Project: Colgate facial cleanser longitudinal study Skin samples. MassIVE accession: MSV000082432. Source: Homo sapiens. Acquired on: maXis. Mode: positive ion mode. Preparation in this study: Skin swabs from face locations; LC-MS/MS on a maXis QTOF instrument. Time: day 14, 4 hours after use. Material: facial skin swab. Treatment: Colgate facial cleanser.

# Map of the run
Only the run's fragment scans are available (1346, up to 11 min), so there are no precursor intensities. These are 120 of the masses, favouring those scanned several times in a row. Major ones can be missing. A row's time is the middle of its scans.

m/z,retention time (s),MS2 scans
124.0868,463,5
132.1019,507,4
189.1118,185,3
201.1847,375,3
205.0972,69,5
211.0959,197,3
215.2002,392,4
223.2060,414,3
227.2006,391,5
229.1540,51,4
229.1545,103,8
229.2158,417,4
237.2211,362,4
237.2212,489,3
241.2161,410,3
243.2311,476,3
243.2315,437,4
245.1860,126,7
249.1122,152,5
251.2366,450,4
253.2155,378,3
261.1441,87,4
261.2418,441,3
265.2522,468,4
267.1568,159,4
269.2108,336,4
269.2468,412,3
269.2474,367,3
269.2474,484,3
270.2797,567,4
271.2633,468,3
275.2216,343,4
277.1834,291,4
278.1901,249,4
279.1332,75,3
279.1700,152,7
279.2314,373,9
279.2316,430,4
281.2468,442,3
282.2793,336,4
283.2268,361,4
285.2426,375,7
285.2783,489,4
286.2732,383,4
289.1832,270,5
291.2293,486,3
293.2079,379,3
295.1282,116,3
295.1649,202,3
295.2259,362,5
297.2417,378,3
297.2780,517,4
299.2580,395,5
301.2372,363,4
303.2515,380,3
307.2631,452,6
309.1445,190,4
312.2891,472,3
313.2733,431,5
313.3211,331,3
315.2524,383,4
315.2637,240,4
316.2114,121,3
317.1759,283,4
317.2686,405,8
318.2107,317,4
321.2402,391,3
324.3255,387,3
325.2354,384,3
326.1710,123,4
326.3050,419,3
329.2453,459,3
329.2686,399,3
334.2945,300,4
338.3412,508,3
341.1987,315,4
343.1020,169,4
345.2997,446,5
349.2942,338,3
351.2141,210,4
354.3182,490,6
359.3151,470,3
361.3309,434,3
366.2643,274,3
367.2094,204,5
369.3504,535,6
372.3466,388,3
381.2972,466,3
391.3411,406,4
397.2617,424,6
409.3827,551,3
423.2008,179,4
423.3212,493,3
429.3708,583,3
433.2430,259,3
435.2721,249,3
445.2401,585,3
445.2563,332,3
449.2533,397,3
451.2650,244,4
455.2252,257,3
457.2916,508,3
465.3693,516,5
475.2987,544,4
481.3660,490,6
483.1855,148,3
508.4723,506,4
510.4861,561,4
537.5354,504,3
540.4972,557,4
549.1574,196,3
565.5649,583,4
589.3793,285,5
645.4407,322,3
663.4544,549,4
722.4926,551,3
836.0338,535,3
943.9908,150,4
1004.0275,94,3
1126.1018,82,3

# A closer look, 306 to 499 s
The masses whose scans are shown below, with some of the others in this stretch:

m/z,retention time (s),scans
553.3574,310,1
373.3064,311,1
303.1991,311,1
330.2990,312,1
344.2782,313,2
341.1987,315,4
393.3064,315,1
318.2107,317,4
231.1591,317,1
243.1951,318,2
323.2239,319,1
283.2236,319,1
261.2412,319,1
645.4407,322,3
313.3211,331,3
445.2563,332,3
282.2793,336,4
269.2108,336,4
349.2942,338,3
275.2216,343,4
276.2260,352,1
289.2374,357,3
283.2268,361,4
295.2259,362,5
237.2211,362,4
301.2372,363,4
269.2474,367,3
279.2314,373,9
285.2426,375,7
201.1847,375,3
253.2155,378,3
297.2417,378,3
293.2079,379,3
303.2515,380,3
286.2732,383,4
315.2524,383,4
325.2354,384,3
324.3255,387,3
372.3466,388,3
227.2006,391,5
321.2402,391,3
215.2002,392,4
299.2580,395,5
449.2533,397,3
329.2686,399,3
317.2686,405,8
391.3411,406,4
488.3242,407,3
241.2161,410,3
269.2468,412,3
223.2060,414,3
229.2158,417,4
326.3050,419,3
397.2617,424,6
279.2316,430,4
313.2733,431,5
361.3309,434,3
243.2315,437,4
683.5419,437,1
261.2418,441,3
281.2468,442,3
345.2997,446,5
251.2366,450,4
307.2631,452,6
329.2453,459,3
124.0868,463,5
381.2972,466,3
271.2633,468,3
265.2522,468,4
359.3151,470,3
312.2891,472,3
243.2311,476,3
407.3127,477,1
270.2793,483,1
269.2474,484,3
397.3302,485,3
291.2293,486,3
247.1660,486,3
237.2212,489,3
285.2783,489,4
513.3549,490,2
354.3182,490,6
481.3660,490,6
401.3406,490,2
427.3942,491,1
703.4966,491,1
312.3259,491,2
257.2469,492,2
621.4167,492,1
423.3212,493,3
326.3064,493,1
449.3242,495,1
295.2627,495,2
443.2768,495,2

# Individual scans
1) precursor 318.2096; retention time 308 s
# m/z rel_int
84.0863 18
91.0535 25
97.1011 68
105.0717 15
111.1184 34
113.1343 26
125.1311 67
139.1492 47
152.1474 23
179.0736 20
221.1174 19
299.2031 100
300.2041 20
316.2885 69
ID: Tentative composition C16H32NO3S+. A better scan would help confirm this. Some main peaks are unassigned, so the spectrum may be mixed.

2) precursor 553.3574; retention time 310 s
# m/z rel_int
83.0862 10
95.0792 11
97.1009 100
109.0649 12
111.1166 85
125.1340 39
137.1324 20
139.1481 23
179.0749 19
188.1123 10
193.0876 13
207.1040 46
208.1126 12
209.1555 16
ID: By mass alone: 139.1481 C10H19+, 137.1324 C10H17+, 111.1166 C8H15+, 97.1009 C7H13+, 83.0862 C6H11+. No formula scored well. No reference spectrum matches.

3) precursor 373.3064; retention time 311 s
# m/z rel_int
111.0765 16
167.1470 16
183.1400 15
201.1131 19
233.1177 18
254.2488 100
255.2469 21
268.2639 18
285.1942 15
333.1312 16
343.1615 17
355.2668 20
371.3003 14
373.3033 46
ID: Ion C20H41N2O4+, likely [M+H]+ of C20H40N2O4; structure open.

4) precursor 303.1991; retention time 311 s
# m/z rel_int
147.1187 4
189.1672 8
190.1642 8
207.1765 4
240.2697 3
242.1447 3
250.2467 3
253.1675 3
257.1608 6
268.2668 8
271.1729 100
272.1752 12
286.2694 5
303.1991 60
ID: Neutral losses: CH4O to 271.1729. Formula candidates: C16H31O3S+ 0.18. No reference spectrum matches.

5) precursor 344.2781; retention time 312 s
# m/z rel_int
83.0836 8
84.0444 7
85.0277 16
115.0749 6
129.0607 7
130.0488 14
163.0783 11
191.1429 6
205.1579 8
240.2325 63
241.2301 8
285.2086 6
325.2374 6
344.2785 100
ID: Tentative composition C19H38NO4+.
Peaks:
84.0444 C4H6NO+
85.0277 C4H5O2+
115.0749 C6H11O2+
130.0488 C5H8NO3+
240.2325 C15H30NO+
344.2785 precursor

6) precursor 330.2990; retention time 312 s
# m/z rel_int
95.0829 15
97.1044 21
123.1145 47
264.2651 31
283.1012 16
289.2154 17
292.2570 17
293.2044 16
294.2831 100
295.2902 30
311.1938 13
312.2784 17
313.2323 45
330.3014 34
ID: Composition C19H40NO3+; not identified further. A better scan would help confirm this. Some main peaks are unassigned, so the spectrum may be mixed.

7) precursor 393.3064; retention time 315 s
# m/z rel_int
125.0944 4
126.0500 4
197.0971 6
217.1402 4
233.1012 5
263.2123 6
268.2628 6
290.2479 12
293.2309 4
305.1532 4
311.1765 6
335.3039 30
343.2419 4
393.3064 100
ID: [M+Na]+ of C21H42N2O3; a weak lead is Myristamidopropyl betaine, CCCCCCCCCCCCCC(=O)NCCC[N+](C)(C)CC(=O)[O-] or something close to it. A better scan would help confirm this.
Peaks:
125.0944 C6H14NaO+
268.2628 C17H34NO+
290.2479 C19H32NO+
393.3064 precursor

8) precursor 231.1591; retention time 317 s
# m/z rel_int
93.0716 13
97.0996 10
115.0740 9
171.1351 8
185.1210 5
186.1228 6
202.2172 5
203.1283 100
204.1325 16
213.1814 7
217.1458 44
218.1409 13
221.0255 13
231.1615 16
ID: Tentative composition C12H23O4+. A better scan would help confirm this.

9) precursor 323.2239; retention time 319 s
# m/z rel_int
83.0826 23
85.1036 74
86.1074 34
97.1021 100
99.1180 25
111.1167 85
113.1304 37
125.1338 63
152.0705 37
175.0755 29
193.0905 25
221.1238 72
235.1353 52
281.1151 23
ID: By mass alone: 111.1167 C8H15+, 99.1180 C7H15+, 97.1021 C7H13+. No formula scored well. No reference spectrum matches.

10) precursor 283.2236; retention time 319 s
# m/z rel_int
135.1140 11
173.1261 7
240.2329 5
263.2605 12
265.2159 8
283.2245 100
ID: Composition C15H32NaO3+; not identified further. This ion alone may not settle the call.

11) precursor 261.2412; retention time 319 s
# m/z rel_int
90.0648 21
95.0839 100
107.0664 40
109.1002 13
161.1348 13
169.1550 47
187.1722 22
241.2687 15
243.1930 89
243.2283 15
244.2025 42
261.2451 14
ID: Composition C15H33O3+; not identified further. A better scan would help confirm this. Some main peaks are unassigned, so the spectrum may be mixed.

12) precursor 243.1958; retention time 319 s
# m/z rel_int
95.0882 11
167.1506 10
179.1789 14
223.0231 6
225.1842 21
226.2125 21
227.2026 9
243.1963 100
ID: Tentative composition C14H27O3+. A better scan would help confirm this.

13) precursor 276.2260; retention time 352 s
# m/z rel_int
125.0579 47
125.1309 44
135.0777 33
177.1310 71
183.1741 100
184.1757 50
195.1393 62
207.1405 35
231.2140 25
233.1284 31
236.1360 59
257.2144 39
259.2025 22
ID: Tentative composition C15H31O4+. What was isolated is the M+1 isotope of that ion.

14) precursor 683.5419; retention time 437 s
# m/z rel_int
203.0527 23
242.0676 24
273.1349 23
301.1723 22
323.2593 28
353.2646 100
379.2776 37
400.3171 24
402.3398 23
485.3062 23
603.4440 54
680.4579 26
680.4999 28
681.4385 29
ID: Tentative composition C38H76NaO8+. This ion alone may not settle the call. Some main peaks are unassigned, so the spectrum may be mixed.

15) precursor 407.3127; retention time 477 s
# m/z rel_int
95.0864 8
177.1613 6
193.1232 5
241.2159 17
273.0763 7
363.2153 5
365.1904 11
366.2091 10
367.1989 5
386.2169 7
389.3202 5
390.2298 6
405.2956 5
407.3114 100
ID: By mass alone: 95.0864 C7H11+. No formula scored well. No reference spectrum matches.

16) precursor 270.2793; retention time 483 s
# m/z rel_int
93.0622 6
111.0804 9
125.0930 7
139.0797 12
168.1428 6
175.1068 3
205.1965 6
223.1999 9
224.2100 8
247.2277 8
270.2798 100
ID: Tentative composition C17H36NO+. A better scan would help confirm this.

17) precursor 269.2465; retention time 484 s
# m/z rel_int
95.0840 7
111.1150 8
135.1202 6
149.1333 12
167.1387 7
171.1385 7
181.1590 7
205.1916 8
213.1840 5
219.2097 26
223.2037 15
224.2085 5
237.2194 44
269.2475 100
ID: Tentative composition C17H33O2+. A better scan would help confirm this.
Peaks:
171.1385 C10H19O2+ loss of C7H14
181.1590 C12H21O+ loss of C5H12O
213.1840 C13H25O2+ loss of C4H8
219.2097 C16H27+
223.2037 C15H27O+ loss of C2H6O
237.2194 C16H29O+ loss of CH4O
269.2475 precursor

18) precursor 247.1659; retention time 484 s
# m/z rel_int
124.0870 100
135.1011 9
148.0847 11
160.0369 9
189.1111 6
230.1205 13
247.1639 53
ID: Possibly a dimer of the ion at 124.0870. By mass alone: 135.1011 C6H15O3+. Formula candidates: C11H23N2O4+ 0.12. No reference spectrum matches.

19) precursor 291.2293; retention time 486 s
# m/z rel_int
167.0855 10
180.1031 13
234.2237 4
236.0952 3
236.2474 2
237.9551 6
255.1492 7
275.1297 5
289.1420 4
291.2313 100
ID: Composition C17H32NaO2+; not identified further. This ion alone may not settle the call.

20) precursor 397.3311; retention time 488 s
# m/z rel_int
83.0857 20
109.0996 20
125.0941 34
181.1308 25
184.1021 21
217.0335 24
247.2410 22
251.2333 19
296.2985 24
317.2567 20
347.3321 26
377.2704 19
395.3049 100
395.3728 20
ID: Composition C24H45O4+; not identified further. A better scan would help confirm this. Some main peaks are unassigned, so the spectrum may be mixed.

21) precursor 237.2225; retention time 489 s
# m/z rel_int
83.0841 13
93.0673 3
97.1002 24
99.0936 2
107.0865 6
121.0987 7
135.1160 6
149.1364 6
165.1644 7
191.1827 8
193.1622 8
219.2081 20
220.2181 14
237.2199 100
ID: Ion C16H29O+, likely [M+H]+ of C16H28O; structure open.

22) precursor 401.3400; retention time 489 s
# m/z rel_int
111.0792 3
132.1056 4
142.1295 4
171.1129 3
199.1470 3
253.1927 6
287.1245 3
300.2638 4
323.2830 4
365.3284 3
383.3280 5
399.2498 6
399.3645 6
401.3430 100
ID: Tentative composition C27H45O2+.

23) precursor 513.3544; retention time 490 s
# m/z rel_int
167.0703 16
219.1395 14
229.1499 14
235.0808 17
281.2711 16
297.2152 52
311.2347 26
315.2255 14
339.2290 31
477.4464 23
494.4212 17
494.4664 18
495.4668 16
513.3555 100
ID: Tentative composition C32H49O5+. A better scan would help confirm this. Some main peaks are unassigned, so the spectrum may be mixed.

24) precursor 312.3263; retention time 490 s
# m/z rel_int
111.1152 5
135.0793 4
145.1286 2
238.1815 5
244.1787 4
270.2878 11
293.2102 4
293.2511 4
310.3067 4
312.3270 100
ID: Composition C20H42NO+; not identified further. A better scan would help confirm this.

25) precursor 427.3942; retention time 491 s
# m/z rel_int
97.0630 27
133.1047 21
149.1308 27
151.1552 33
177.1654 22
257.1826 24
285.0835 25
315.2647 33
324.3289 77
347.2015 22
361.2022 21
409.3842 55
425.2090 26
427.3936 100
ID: Tentative composition C30H51O+. Some main peaks are unassigned, so the spectrum may be mixed.

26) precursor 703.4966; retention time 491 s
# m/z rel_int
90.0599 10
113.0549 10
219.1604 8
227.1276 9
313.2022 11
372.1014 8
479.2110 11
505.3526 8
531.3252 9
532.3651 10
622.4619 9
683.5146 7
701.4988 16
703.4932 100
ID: Tentative composition C36H72NaO11+. This ion alone may not settle the call.

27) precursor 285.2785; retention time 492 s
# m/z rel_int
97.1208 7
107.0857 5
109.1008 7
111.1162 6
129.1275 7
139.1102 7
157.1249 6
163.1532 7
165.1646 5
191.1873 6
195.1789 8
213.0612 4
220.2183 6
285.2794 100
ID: Tentative composition C18H37O2+.

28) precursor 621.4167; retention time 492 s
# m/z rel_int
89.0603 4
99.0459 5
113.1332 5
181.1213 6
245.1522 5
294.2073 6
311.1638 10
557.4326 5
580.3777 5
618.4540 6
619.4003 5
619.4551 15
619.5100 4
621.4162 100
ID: By mass alone: 113.1332 C8H17+, 89.0603 C4H9O2+. Often a marker: 89.0603 (polyethylene glycol unit); isomers are possible. No formula scored well. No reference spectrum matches.

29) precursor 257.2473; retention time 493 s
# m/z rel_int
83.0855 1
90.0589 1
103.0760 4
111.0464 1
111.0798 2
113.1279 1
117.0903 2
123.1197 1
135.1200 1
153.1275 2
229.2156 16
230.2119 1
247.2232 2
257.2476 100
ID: [M+H]+ of C16H32O2; a weak lead is Ethyl myristate, CCCCCCCCCCCCCC(=O)OCC or something close to it. Class: Fatty Acyls.
Possible structures for C16H32O2 [M+H]+ (probability):
Ethyl myristate, CCCCCCCCCCCCCC(=O)OCC (43%)
Methyl pentadecanoate, CCCCCCCCCCCCCCC(=O)OC (4%)
not listed (53%)
Peaks:
83.0855 C6H11+
103.0760 C5H11O2+
111.0798 C7H11O+
117.0903 C6H13O2+
229.2156 C14H29O2+ loss of C2H4
257.2476 precursor

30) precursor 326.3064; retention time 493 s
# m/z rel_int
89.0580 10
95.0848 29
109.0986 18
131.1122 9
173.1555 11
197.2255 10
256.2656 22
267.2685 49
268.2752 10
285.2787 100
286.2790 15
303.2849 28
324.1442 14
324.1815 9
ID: Tentative composition C20H40NO2+.
Peaks:
95.0848 C7H11+
197.2255 C14H29+
267.2685 C18H35O+ loss of C2H5NO
285.2787 C18H37O2+ loss of C2H3N

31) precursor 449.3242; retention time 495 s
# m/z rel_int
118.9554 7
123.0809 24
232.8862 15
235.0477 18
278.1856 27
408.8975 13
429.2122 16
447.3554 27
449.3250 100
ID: Tentative composition C25H46NaO5+. This ion alone may not settle the call.

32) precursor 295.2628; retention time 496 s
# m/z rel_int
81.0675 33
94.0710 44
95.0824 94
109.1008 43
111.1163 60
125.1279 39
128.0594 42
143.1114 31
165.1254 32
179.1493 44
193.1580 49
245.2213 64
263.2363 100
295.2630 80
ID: A weak lead: FA 18:2 methyl ester, C19H34O2, [M+H]+. Some main peaks are unassigned, so the spectrum may be mixed.

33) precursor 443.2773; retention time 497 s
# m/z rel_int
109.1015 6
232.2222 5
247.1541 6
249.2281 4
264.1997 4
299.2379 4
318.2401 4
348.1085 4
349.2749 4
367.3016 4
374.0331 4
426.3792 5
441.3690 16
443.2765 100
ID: Tentative composition C25H40NaO5+. This ion alone may not settle the call.

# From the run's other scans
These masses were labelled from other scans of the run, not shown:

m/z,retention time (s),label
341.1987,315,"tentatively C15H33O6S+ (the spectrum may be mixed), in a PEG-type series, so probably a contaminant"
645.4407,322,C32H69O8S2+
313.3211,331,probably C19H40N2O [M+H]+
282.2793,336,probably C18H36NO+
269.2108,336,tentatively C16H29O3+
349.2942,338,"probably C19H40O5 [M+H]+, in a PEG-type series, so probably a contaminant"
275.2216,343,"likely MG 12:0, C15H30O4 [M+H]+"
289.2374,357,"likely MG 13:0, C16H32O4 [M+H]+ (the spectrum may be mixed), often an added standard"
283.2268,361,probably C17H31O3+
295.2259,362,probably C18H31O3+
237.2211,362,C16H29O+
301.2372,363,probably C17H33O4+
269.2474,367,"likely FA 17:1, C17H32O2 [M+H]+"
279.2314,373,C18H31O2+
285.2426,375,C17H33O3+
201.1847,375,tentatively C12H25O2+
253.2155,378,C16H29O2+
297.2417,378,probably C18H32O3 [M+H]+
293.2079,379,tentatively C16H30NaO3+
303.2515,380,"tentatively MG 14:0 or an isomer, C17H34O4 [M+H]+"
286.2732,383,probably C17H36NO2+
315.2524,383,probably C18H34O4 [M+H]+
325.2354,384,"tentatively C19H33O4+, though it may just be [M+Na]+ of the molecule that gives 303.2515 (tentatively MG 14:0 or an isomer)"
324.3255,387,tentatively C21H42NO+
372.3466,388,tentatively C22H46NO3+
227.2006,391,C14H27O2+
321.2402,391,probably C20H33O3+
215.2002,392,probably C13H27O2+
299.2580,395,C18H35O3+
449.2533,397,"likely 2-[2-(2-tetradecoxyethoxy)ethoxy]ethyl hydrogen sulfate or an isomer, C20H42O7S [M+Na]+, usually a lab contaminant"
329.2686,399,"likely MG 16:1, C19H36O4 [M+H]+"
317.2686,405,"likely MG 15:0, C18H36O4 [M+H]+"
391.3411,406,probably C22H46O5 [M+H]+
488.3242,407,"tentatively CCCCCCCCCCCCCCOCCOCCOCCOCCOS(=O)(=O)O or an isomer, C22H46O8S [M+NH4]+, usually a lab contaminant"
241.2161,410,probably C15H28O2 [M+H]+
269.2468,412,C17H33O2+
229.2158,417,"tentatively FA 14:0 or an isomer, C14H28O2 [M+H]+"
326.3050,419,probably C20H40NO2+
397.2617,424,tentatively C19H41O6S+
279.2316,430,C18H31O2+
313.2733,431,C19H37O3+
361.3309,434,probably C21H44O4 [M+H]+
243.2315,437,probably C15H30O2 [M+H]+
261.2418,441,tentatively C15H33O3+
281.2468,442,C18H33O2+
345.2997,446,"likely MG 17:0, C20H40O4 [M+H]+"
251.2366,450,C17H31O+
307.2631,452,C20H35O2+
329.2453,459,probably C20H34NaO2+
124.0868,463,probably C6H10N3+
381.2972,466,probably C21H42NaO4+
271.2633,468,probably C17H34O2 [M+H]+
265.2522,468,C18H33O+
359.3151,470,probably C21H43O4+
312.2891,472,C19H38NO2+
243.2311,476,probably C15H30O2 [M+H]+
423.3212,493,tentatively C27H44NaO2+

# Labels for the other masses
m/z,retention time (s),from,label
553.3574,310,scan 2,not assigned
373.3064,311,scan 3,probably C20H40N2O4 [M+H]+
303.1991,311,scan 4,not assigned
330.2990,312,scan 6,probably C19H40NO3+ (the spectrum may be mixed)
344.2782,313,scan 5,tentatively C19H38NO4+
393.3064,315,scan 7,"tentatively Myristamidopropyl betaine or an isomer, C21H42N2O3 [M+Na]+, usually a lab contaminant"
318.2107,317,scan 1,tentatively C16H32NO3S+ (the spectrum may be mixed)
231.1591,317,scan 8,tentatively C12H23O4+
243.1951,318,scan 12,tentatively C14H27O3+
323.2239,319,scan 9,not assigned
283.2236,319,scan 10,probably C15H32NaO3+
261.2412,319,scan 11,"probably C15H33O3+ (the spectrum may be mixed), in a PEG-type series, so probably a contaminant"
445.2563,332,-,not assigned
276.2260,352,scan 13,perhaps an isotope peak of C15H31O4+
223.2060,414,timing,probably [M+H-H2O]+ of the molecule that gives 241.2161 (C15H28O2)
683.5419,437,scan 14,tentatively C38H76NaO8+ (the spectrum may be mixed)
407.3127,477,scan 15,not assigned
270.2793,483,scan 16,tentatively C17H36NO+
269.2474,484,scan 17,tentatively C17H33O2+
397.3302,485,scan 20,probably C24H45O4+ (the spectrum may be mixed)
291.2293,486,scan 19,probably C17H32NaO2+
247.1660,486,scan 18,not assigned
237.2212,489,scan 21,probably C16H28O [M+H]+
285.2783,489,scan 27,tentatively C18H37O2+
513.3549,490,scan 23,tentatively C32H49O5+ (the spectrum may be mixed)
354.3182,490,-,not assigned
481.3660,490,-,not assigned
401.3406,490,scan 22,tentatively C27H45O2+
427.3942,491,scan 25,tentatively C30H51O+ (the spectrum may be mixed)
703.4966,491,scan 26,tentatively C36H72NaO11+
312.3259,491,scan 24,probably C20H42NO+
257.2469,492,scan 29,"tentatively Ethyl myristate or an isomer, C16H32O2 [M+H]+"
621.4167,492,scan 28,not assigned
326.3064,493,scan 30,tentatively C20H40NO2+
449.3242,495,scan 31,tentatively C25H46NaO5+
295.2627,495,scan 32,"tentatively FA 18:2 methyl ester, C19H34O2 [M+H]+ (the spectrum may be mixed)"
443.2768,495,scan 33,tentatively C25H40NaO5+

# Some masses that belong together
- At 410 s, 2 masses probably come from one molecule, C15H28O2: 241.2161 [M+H]+ and 223.2060 [M+H-H2O]+.